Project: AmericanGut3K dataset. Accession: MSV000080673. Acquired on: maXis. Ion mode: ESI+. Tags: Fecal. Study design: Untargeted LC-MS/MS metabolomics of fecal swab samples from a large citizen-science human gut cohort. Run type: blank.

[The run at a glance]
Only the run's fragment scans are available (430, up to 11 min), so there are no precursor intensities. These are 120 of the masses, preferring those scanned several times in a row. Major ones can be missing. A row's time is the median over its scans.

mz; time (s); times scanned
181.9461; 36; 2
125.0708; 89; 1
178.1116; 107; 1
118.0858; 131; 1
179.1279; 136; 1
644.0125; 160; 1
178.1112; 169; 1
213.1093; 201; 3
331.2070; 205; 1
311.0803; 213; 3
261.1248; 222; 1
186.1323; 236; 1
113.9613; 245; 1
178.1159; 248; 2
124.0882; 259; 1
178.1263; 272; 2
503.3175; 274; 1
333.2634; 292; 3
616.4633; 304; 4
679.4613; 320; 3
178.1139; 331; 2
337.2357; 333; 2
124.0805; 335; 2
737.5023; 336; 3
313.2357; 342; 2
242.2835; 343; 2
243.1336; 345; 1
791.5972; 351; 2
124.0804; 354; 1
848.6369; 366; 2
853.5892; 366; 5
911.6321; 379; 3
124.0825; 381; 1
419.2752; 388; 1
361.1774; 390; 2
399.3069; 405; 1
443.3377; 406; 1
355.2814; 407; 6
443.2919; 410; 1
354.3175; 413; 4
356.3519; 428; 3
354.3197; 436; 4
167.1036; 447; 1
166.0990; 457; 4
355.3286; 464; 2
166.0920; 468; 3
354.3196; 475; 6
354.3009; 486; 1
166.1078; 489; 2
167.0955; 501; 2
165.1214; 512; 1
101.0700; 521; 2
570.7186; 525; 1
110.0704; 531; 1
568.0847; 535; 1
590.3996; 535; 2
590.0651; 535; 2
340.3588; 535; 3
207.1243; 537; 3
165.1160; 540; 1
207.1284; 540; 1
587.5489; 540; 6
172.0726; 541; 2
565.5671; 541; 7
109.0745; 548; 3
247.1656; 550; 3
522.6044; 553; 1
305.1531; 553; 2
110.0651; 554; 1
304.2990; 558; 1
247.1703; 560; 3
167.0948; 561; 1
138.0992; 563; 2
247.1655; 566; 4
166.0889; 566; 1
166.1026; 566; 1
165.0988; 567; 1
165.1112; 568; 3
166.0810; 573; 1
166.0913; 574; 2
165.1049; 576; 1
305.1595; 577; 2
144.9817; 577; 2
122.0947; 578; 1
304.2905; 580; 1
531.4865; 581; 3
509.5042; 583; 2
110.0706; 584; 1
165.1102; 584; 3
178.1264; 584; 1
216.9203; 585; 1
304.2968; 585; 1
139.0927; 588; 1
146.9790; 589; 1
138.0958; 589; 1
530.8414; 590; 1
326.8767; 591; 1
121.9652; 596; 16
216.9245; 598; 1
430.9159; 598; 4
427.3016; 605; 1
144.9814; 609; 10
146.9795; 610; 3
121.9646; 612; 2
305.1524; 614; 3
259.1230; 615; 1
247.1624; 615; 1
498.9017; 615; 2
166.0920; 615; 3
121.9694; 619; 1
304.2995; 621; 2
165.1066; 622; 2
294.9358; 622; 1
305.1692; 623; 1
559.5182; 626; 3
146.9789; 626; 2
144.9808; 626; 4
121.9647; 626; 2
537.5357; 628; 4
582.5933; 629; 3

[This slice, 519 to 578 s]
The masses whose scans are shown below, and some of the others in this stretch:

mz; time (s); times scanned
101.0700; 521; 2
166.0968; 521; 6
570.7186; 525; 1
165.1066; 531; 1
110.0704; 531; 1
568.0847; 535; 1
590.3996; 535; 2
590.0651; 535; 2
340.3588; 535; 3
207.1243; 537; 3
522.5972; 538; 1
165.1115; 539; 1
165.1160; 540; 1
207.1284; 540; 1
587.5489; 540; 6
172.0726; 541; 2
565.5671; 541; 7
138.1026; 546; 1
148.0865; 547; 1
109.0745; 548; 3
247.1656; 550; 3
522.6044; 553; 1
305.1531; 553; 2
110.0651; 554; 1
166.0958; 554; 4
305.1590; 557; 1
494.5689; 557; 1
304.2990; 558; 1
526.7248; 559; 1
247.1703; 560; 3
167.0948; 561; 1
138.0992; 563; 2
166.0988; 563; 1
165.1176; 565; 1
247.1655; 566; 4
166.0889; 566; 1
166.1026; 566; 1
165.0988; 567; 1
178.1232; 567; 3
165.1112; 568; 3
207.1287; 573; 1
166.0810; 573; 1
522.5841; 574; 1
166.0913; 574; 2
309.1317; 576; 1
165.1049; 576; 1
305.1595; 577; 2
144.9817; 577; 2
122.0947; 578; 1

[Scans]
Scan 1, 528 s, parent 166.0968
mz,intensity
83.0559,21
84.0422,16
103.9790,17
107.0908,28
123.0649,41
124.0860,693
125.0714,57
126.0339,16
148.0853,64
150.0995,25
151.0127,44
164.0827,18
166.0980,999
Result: Likely formula C8H11N3O ([M+H]+, ion C8H12N3O+). A better scan would help confirm this. (p = 0.85).
Peak formulas, by exact mass: m/z 166.0980 C8H12N3O+ (precursor); m/z 125.0714 C6H9N2O+ (loss of C2H3N); m/z 124.0860 C6H10N3+ (loss of C2H2O)

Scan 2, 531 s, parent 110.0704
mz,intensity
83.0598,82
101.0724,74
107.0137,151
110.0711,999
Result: Ion formula probably C5H8N3+. A better scan would help confirm this.

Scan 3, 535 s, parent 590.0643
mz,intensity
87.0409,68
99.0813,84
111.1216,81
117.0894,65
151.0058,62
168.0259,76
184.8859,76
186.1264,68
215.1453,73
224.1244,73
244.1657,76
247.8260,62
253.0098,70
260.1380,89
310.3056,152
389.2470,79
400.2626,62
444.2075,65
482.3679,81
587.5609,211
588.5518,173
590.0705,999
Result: Reads as inorganic or metal-containing ion. A better scan would help confirm this. (p = 0.64)

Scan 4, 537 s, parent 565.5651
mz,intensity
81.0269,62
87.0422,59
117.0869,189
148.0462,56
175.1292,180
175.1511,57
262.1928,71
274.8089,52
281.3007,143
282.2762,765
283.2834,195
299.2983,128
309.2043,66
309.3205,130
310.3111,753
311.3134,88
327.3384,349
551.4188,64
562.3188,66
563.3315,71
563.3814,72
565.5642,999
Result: Ion formula probably C36H73N2O2+.

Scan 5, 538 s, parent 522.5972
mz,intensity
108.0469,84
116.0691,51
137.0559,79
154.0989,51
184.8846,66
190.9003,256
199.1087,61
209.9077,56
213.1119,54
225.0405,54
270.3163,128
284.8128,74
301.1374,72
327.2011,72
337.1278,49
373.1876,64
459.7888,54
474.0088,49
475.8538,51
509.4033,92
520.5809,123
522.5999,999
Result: Ion formula probably C36H76N+.

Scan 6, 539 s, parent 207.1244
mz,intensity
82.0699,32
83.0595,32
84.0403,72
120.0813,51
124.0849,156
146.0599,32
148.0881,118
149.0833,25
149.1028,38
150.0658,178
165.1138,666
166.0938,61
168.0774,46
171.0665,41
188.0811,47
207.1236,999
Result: Likely formula C10H14N4O ([M+H]+, ion C10H15N4O+). (p = 0.92).
Peak formulas, by exact mass: m/z 207.1236 C10H15N4O+ (precursor); m/z 165.1138 C8H13N4+ (loss of C2H2O); m/z 150.0658 C7H8N3O+ (loss of C3H7N); m/z 146.0599 C9H8NO+ (loss of CH7N3); m/z 120.0813 C8H10N+ (loss of C2H5N3O); m/z 83.0595 C4H7N2+

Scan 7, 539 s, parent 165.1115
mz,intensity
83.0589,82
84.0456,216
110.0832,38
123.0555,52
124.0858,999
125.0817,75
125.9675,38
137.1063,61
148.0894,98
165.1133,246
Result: Ion formula probably C6H14N4Na+. This spectrum alone may not be enough to confirm it. (p = 0.73).
Peak formulas, by exact mass: m/z 124.0858 C6H10N3+

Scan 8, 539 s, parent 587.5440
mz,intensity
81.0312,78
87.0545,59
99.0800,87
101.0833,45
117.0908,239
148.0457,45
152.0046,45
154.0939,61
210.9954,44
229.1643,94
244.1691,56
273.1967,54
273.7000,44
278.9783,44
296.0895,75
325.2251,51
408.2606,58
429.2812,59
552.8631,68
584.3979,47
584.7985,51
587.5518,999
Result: Fragments with one fitting formula: 87.0545 C3H7N2O+.

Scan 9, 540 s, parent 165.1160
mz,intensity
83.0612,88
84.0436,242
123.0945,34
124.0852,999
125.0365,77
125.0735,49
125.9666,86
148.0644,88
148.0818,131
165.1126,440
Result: Fragments with one fitting formula: 83.0612 C4H7N2+.

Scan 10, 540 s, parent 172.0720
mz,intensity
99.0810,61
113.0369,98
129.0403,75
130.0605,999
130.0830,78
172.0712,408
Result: Likely formula C6H9N3O3 ([M+H]+, ion C6H10N3O3+). (p = 0.93).
Peak formulas, by exact mass: m/z 172.0712 C6H10N3O3+ (precursor); m/z 130.0605 C4H8N3O2+ (loss of C2H2O)

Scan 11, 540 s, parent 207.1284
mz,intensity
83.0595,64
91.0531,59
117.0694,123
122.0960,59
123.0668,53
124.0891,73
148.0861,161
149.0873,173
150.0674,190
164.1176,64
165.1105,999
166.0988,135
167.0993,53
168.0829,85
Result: Not annotated.

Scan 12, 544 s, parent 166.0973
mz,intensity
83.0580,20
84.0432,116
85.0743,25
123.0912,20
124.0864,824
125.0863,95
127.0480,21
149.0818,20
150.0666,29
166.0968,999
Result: Likely formula C8H11N3O ([M+H]+, ion C8H12N3O+). (p = 0.97). Likely class: Organonitrogen compounds.
Candidates for C8H11N3O [M+H]+, with the chance of each: N-(2,5-dimethylpyrimidin-4-yl)acetamide, CC(=O)Nc1nc(C)ncc1C (in silico): 0.08; N-(2,6-dimethylpyrimidin-4-yl)acetamide, CC(=O)Nc1cc(C)nc(C)n1 (in silico): 0.06; N-(4,6-dimethylpyrimidin-2-yl)acetamide, CC(=O)Nc1nc(C)cc(C)n1: 0.06; other: 0.80
Peak formulas, by exact mass: m/z 166.0968 C8H12N3O+ (precursor); m/z 124.0864 C6H10N3+ (loss of C2H2O); m/z 84.0432 C4H6NO+ (loss of C4H6N2)

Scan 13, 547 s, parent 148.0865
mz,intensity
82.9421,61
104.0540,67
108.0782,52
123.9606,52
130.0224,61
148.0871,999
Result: Ion formula probably C8H10N3+.

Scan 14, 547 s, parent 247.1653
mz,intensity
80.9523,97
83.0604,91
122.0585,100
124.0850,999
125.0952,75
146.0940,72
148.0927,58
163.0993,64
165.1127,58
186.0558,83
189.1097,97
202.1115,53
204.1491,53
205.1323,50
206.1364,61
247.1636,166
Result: Ion formula probably C12H19N6+. A better scan would help confirm this. Much of the strong signal is not assigned to this ion.

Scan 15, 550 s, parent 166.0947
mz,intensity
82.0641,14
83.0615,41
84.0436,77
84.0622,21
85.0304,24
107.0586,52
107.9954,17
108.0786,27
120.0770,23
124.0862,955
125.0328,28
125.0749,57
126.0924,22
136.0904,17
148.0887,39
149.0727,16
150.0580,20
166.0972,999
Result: Ion formula probably C10H13O2+. What was isolated is the M+1 isotope of that ion.

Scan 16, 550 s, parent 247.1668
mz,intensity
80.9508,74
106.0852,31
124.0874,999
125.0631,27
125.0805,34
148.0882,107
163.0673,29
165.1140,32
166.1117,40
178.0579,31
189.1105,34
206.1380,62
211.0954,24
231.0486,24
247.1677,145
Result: Ion formula probably C12H19N6+. A better scan would help confirm this. (p = 0.90).
Peak formulas, by exact mass: m/z 247.1677 C12H19N6+ (precursor); m/z 124.0874 C6H10N3+

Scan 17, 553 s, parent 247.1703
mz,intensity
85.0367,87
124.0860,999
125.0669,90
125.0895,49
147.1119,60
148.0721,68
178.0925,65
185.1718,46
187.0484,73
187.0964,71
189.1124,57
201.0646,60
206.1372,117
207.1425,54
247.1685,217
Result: Ion formula probably C16H23O2+. A better scan would help confirm this. Much of the strong signal is not assigned to this ion.

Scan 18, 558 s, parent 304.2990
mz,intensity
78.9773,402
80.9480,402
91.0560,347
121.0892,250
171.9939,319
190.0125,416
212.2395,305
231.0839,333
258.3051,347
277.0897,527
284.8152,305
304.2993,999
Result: Ion formula probably C21H38N+. Much of the strong signal is not assigned to this ion.

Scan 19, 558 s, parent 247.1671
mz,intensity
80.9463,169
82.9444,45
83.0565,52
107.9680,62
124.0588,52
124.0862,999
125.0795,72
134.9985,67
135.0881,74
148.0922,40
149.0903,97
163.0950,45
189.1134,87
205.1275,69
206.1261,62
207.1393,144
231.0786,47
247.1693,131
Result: Ion formula probably C12H19N6+. A better scan would help confirm this. (p = 0.90).
Peak formulas, by exact mass: m/z 189.1134 C10H13N4+ (loss of C2H6N2); m/z 124.0862 C6H10N3+

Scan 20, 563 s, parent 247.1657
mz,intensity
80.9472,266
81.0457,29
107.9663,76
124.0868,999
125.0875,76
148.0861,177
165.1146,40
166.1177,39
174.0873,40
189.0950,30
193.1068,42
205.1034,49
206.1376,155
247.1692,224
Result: Ion formula probably C12H19N6+. A better scan would help confirm this. (p = 0.88).
Peak formulas, by exact mass: m/z 148.0861 C8H10N3+ (loss of C4H9N3); m/z 124.0868 C6H10N3+

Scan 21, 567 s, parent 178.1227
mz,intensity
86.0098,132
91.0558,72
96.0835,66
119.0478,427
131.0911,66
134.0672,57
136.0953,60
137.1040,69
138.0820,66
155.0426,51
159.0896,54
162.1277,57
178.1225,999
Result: The ion is C11H16NO+.

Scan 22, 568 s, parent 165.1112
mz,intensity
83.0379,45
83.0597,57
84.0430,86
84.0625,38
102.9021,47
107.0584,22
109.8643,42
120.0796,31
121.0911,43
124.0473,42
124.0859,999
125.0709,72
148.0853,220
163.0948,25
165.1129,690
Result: Losses from the precursor: NH3 to 148.0853. Fragments with one fitting formula: 124.0859 C6H10N3+, 83.0597 C4H7N2+. Tentative formulas, best first: C6H14N4Na+ 0.20.

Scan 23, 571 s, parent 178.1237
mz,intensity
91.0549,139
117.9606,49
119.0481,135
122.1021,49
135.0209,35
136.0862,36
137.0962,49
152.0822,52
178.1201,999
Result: Fragments with one fitting formula: 137.0962 C9H13O+, 91.0549 C7H7+. Possible markers: 91.0549 (benzyl or tropylium).

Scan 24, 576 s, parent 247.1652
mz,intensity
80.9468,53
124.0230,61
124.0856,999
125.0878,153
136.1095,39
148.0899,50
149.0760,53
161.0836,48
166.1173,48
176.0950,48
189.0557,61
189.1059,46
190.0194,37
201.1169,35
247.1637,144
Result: The ion is C12H19N6+. A better scan would help confirm this.

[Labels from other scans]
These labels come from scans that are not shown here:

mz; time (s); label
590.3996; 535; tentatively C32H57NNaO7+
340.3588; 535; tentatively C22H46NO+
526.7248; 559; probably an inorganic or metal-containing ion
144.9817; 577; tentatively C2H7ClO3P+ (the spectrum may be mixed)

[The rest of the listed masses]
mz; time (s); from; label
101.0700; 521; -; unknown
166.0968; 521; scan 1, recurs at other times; probably C8H11N3O [M+H]+ (perhaps background, or a peak's tail)
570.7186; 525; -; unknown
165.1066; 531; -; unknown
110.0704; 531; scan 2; tentatively C5H8N3+
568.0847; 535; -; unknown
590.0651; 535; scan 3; probably an inorganic or metal-containing ion
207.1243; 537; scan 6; probably C10H14N4O [M+H]+
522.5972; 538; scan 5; tentatively C36H76N+
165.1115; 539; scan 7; tentatively C6H14N4Na+
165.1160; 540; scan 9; unknown
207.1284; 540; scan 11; unknown
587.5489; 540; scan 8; unknown
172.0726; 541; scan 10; probably C6H9N3O3 [M+H]+
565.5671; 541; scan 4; tentatively C36H73N2O2+
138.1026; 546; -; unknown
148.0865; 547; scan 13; tentatively C8H10N3+
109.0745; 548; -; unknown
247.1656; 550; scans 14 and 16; tentatively C12H19N6+ (the spectrum may be mixed)
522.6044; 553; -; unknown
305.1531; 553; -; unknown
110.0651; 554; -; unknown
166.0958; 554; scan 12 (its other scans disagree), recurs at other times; probably C8H11N3O [M+H]+ (perhaps background, or a peak's tail)
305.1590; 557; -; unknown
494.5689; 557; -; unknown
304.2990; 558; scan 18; tentatively C21H38N+ (the spectrum may be mixed)
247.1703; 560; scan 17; tentatively C16H23O2+ (the spectrum may be mixed)
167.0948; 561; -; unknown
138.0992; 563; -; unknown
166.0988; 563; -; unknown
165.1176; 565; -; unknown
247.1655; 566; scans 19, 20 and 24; tentatively C12H19N6+
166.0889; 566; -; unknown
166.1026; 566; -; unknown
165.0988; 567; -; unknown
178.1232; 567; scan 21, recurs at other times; probably C11H16NO+ (perhaps background, or a peak's tail)
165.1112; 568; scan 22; unknown
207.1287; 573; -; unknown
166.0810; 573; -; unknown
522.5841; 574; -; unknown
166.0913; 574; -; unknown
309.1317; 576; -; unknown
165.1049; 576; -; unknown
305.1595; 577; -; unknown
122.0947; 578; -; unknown